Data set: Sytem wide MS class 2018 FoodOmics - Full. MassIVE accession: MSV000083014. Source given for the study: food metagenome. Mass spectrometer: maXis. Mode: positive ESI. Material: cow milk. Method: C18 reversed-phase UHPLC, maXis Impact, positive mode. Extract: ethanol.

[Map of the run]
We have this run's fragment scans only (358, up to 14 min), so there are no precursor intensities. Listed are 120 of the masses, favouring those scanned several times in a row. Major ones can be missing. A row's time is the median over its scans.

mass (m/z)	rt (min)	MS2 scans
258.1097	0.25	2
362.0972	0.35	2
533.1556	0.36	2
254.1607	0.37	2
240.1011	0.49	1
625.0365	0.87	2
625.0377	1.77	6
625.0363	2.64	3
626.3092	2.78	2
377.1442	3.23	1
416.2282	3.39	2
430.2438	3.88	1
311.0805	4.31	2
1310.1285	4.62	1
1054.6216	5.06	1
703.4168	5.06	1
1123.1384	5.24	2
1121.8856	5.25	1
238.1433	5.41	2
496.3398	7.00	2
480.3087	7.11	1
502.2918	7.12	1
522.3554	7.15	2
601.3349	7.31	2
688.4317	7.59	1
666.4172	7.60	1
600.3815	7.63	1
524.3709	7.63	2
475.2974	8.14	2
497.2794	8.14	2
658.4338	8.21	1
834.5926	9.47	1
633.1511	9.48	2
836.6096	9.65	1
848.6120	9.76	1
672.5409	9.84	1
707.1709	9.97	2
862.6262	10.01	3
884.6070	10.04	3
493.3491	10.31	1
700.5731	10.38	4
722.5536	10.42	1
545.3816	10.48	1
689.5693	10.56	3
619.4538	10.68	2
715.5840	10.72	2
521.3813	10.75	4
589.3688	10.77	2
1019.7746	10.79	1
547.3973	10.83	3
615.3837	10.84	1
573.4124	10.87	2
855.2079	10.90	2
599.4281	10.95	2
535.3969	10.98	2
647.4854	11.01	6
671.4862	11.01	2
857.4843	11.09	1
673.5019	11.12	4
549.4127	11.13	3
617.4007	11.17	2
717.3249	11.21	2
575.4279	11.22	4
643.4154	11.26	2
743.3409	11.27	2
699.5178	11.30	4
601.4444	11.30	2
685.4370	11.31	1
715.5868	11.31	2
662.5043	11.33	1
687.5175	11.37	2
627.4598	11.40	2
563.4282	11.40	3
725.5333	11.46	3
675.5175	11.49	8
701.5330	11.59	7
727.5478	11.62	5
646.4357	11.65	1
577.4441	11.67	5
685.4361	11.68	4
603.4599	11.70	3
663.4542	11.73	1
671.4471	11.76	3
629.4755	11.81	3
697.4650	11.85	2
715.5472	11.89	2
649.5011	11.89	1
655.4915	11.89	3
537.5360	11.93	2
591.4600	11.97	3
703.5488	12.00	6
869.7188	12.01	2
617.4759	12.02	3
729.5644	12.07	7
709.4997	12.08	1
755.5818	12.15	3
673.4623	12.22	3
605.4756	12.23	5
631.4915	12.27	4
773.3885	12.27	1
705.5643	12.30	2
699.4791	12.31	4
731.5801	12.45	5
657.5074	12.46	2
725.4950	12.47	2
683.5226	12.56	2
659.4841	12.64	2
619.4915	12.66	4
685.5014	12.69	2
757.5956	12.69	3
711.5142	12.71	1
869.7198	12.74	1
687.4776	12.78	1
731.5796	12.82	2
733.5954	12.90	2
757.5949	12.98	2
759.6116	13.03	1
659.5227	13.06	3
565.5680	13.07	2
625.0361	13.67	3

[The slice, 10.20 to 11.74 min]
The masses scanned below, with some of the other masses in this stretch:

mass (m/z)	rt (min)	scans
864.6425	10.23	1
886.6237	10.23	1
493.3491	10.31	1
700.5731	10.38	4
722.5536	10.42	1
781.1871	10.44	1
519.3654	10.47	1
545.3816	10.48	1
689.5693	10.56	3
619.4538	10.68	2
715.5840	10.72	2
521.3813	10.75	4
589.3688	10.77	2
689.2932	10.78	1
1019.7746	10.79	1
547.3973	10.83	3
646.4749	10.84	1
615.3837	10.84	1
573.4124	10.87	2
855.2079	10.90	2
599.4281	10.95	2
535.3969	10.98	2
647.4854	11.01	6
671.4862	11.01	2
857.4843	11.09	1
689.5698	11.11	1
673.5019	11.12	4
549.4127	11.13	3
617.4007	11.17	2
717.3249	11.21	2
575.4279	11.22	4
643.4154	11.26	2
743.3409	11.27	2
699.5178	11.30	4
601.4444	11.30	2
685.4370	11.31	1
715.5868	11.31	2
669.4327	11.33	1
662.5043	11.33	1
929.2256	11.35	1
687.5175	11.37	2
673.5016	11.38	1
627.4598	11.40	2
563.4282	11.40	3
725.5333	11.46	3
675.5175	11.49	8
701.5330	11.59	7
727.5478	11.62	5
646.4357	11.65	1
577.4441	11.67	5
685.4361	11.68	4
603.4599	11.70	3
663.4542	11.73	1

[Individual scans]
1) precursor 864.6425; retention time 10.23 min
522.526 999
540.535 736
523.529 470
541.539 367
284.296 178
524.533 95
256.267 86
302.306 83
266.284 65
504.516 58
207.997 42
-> A weak lead: Hex2Cer 34:0;O2, C46H89NO13, [M+H]+. (p = 0.63).
Peak assignments:
- 266.284: C18H36N+
- 284.296: C18H38NO+
- 302.306: C18H40NO2+
- 522.526: C34H68NO2+
- 540.535: C34H70NO3+

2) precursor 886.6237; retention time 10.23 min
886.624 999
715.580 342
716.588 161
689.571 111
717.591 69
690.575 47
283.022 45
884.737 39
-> Elutes with scan 1, and the two masses fit one molecule, C46H89NO13, as [M+H]+ there and [M+Na]+ here. So this ion is probably C46H89NNaO13+.

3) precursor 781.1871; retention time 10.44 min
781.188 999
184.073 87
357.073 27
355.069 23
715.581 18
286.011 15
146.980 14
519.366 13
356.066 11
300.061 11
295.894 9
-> Reads as siloxane background ion. A better scan would help confirm this. (p = 0.93)

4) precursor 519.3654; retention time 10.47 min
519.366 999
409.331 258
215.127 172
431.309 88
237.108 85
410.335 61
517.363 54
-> Best ion formula, uncertain: C29H52NaO6+.
Peak assignments:
- 215.127: C11H19O4+
- 237.108: C11H18NaO4+
- 409.331: C25H45O4+

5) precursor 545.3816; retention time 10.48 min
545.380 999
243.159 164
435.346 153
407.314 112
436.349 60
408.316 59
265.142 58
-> Best ion formula, uncertain: C31H54NaO6+.
Peak assignments:
- 243.159: C13H23O4+
- 265.142: C15H21O4+
- 545.380: precursor

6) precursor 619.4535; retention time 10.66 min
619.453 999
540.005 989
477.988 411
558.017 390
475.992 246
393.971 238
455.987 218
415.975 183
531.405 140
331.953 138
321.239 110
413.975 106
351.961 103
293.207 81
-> Best ion formula, uncertain: C35H64NaO7+. Much of the strong signal is not assigned to this ion.

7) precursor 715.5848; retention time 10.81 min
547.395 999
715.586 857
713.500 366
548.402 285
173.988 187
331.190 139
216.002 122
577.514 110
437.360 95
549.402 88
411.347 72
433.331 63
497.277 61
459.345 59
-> Best ion formula, uncertain: C43H80NaO6+.
Peak assignments:
- 411.347: C25H47O4+
- 433.331: C27H45O4+
- 459.345: C27H48NaO4+
- 547.395: C31H56NaO6+
- 577.514: C35H70NaO4+
- 715.586: precursor

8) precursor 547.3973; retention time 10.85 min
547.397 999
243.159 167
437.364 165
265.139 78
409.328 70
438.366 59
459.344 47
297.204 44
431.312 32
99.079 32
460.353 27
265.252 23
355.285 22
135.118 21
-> Best ion formula, uncertain: C31H56NaO6+.
Peak assignments:
- 243.159: C13H23O4+
- 265.252: C18H33O+
- 297.204: C15H30NaO4+
- 355.285: C21H39O4+
- 409.328: C23H46NaO4+
- 431.312: C25H44NaO4+
- 547.397: precursor

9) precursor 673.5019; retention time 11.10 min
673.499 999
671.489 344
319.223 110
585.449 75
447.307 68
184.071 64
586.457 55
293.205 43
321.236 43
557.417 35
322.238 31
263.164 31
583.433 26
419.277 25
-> Best ion formula, uncertain: C39H70NaO7+. A better scan would help confirm this.

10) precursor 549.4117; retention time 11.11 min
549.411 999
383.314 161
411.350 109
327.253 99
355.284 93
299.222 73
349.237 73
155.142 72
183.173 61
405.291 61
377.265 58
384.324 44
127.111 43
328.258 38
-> Ion C31H58NaO6+, likely [M+Na]+ of C31H58O6; structure open. (p = 0.97). Likely class: Glycerolipids.
Peak assignments:
- 127.111: C8H15O+
- 155.142: C10H19O+
- 299.222: C17H31O4+
- 327.253: C19H35O4+
- 355.284: C21H39O4+
- 377.265: C21H38NaO4+
- 549.411: precursor

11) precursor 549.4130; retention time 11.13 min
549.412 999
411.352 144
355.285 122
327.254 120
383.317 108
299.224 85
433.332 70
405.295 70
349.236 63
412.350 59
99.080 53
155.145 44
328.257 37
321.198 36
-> The ion is C31H58NaO6+. A better scan would help confirm this.

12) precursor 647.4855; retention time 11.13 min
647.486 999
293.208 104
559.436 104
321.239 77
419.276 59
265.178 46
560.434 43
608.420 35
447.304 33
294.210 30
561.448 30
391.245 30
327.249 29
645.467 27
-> Best ion formula, uncertain: C37H68NaO7+.
Peak assignments:
- 265.178: C14H26NaO3+
- 293.208: C16H30NaO3+
- 321.239: C18H34NaO3+
- 327.249: C17H36NaO4+
- 391.245: C21H36NaO5+
- 419.276: C23H40NaO5+
- 559.436: C35H59O5+
- 647.486: precursor

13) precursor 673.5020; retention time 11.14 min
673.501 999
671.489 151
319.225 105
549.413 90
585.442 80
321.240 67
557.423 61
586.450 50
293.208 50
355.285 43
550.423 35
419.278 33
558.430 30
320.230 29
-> Best ion formula, uncertain: C39H70NaO7+. (p = 0.73).
Peak assignments:
- 293.208: C16H30NaO3+
- 321.240: C18H34NaO3+
- 355.285: C21H39O4+
- 550.423: C33H58O6+•
- 673.501: precursor

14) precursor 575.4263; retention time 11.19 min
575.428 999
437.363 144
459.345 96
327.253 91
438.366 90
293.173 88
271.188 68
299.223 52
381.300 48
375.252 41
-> Ion C33H60NaO6+, likely [M+Na]+ of C33H60O6; structure open. (p = 0.93). Likely class: Glycerolipids. A better scan would help confirm this.
Peak assignments:
- 271.188: C13H28NaO4+
- 327.253: C19H35O4+
- 375.252: C21H36NaO4+
- 381.300: C23H41O4+
- 437.363: C27H49O4+
- 459.345: C27H48NaO4+
- 575.428: precursor

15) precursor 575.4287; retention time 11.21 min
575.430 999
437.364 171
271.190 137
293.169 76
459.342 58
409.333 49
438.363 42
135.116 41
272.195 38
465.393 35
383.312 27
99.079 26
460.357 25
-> The ion is C33H60NaO6+.

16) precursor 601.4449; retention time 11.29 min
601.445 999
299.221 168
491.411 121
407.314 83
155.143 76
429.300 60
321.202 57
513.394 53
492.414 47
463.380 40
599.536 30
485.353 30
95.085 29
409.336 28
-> Best ion formula, uncertain: C35H62NaO6+.
Peak assignments:
- 95.085: C7H11+
- 155.143: C10H19O+
- 299.221: C17H31O4+
- 491.411: C31H55O4+
- 513.394: C33H53O4+
- 601.445: precursor

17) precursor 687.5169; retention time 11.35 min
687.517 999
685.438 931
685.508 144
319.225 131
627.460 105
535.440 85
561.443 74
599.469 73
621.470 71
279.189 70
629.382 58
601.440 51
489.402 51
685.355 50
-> Best ion formula, uncertain: C40H72NaO7+. A better scan would help confirm this.

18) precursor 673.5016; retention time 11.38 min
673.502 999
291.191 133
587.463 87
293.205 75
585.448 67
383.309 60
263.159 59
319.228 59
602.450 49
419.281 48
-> Best ion formula, uncertain: C39H70NaO7+. A better scan would help confirm this.

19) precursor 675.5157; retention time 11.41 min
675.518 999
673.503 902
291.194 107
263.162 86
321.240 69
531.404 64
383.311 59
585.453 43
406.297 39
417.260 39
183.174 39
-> Best ion formula, uncertain: C39H72NaO7+. A better scan would help confirm this.

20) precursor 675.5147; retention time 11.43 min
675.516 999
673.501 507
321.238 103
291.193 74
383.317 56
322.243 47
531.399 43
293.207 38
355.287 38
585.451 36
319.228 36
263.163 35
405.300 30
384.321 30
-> Best ion formula, uncertain: C39H72NaO7+. A better scan would help confirm this.

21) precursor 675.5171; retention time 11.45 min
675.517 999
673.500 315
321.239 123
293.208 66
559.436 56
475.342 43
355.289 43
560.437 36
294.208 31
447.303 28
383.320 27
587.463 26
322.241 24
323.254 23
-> Best ion formula, uncertain: C39H72NaO7+. A better scan would help confirm this.

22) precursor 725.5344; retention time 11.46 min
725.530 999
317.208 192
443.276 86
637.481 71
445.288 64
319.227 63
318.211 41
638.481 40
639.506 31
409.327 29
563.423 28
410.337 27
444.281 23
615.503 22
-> Ion C43H74NaO7+, likely [M+Na]+ of C43H74O7; structure open. (p = 0.72). Likely class: Glycerolipids.
Peak assignments:
- 317.208: C18H30NaO3+
- 319.227: C20H31O3+
- 409.327: C23H46NaO4+
- 443.276: C25H40NaO5+
- 725.530: precursor

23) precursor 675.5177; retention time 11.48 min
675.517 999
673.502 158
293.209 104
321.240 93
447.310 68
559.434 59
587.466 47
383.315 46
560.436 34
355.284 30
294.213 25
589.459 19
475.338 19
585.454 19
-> The ion is C39H72NaO7+. (p = 0.91). Likely class: Glycerolipids.
Peak assignments:
- 293.209: C16H30NaO3+
- 321.240: C18H34NaO3+
- 355.284: C21H39O4+
- 383.315: C23H43O4+
- 475.338: C27H48NaO5+
- 559.434: C33H60NaO5+
- 587.466: C37H63O5+
- 675.517: precursor

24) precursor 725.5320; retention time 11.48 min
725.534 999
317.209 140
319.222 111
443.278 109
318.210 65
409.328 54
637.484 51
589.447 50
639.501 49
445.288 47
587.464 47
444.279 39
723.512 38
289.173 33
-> Ion C43H74NaO7+, likely [M+Na]+ of C43H74O7; structure open. (p = 0.72).
Peak assignments:
- 319.222: C18H32NaO3+
- 409.328: C23H46NaO4+
- 443.278: C27H39O5+
- 589.447: C36H61O6+
- 637.484: C41H65O5+
- 725.534: precursor

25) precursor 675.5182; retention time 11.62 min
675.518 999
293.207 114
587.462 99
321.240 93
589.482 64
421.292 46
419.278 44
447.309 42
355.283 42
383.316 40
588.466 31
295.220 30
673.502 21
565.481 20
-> Best ion formula, uncertain: C39H72NaO7+. (p = 0.75). Likely class: Glycerolipids.
Peak assignments:
- 321.240: C18H34NaO3+
- 355.283: C21H39O4+
- 383.316: C23H43O4+
- 419.278: C23H40NaO5+
- 447.309: C25H44NaO5+
- 587.462: C35H64NaO5+ loss of C4H8O2
- 589.482: C37H65O5+
- 675.518: precursor

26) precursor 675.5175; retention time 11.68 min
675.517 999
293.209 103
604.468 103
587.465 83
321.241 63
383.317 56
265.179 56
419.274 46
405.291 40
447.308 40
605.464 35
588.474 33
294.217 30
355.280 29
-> Best ion formula, uncertain: C39H72NaO7+.
Peak assignments:
- 265.179: C16H25O3+
- 293.209: C16H30NaO3+
- 355.280: C19H40NaO4+
- 383.317: C23H43O4+
- 447.308: C25H44NaO5+
- 588.474: C37H64O5+•
- 675.517: precursor

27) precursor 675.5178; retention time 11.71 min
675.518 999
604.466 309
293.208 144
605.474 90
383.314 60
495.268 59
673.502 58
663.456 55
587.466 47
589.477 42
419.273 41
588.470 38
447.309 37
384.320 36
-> Best ion formula, uncertain: C39H72NaO7+.
Peak assignments:
- 293.208: C16H30NaO3+
- 383.314: C23H43O4+
- 587.466: C37H63O5+
- 589.477: C35H66NaO5+ loss of C4H6O2
- 675.518: precursor

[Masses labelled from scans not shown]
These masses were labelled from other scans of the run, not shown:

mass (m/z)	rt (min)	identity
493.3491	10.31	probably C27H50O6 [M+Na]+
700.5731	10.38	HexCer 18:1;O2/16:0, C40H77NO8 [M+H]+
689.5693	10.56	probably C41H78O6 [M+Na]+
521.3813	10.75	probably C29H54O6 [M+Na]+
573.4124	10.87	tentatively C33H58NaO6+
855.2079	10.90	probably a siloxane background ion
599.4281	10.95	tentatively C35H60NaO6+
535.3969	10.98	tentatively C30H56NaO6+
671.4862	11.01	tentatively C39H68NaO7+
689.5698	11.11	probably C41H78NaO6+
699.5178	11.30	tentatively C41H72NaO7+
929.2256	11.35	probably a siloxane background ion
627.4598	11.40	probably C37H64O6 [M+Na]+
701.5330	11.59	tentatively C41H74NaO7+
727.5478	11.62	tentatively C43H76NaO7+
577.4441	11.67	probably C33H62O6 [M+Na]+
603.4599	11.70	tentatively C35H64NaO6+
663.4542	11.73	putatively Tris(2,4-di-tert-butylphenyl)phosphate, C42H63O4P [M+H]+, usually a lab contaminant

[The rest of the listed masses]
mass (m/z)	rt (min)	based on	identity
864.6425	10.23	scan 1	tentatively Hex2Cer 34:0;O2, C46H89NO13 [M+H]+
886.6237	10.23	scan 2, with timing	probably [M+Na]+ of the molecule that gives 864.6425 (tentatively Hex2Cer 34:0;O2)
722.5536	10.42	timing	probably [M+Na]+ of the molecule that gives 700.5731 (HexCer 18:1;O2/16:0)
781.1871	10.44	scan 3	probably a siloxane background ion
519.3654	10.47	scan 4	tentatively C29H52NaO6+
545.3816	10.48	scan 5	tentatively C31H54NaO6+
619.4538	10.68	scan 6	tentatively C35H64NaO7+ (the spectrum may be mixed)
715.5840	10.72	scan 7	tentatively C43H80NaO6+
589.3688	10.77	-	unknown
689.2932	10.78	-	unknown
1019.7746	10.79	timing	probably [2M+Na]+ of the molecule that gives 521.3813 (C29H54O6)
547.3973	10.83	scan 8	tentatively C31H56NaO6+
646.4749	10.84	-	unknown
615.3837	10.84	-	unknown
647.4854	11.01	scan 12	tentatively C37H68NaO7+
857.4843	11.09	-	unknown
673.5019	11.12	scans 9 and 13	tentatively C39H70NaO7+
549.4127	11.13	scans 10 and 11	probably C31H58O6 [M+Na]+
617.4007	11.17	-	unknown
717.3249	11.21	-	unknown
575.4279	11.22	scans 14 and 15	probably C33H60O6 [M+Na]+
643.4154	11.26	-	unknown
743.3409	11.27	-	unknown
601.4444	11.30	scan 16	tentatively C35H62NaO6+
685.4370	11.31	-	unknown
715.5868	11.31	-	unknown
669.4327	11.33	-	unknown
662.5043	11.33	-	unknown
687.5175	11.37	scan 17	tentatively C40H72NaO7+
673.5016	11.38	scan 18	tentatively C39H70NaO7+
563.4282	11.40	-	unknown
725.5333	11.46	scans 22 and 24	probably C43H74O7 [M+Na]+
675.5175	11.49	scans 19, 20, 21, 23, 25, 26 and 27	tentatively C39H72NaO7+
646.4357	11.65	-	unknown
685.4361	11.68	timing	probably [M+Na]+ of the molecule that gives 663.4542 (putatively Tris(2,4-di-tert-butylphenyl)phosphate), usually a lab contaminant

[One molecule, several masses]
- At 10.23 min, 2 masses probably come from one molecule, tentatively Hex2Cer 34:0;O2 (C46H89NO13): 864.6425 [M+H]+ and 886.6237 [M+Na]+.
- At 10.38 min, 2 masses probably come from one molecule, HexCer 18:1;O2/16:0 (C40H77NO8): 700.5731 [M+H]+ and 722.5536 [M+Na]+.
- At 10.75 min, 2 masses probably come from one molecule, C29H54O6: 521.3813 [M+Na]+ and 1019.7746 [2M+Na]+.
- At 11.73 min, 2 masses probably come from one molecule, putatively Tris(2,4-di-tert-butylphenyl)phosphate (C42H63O4P), usually a lab contaminant: 663.4542 [M+H]+ and 685.4361 [M+Na]+.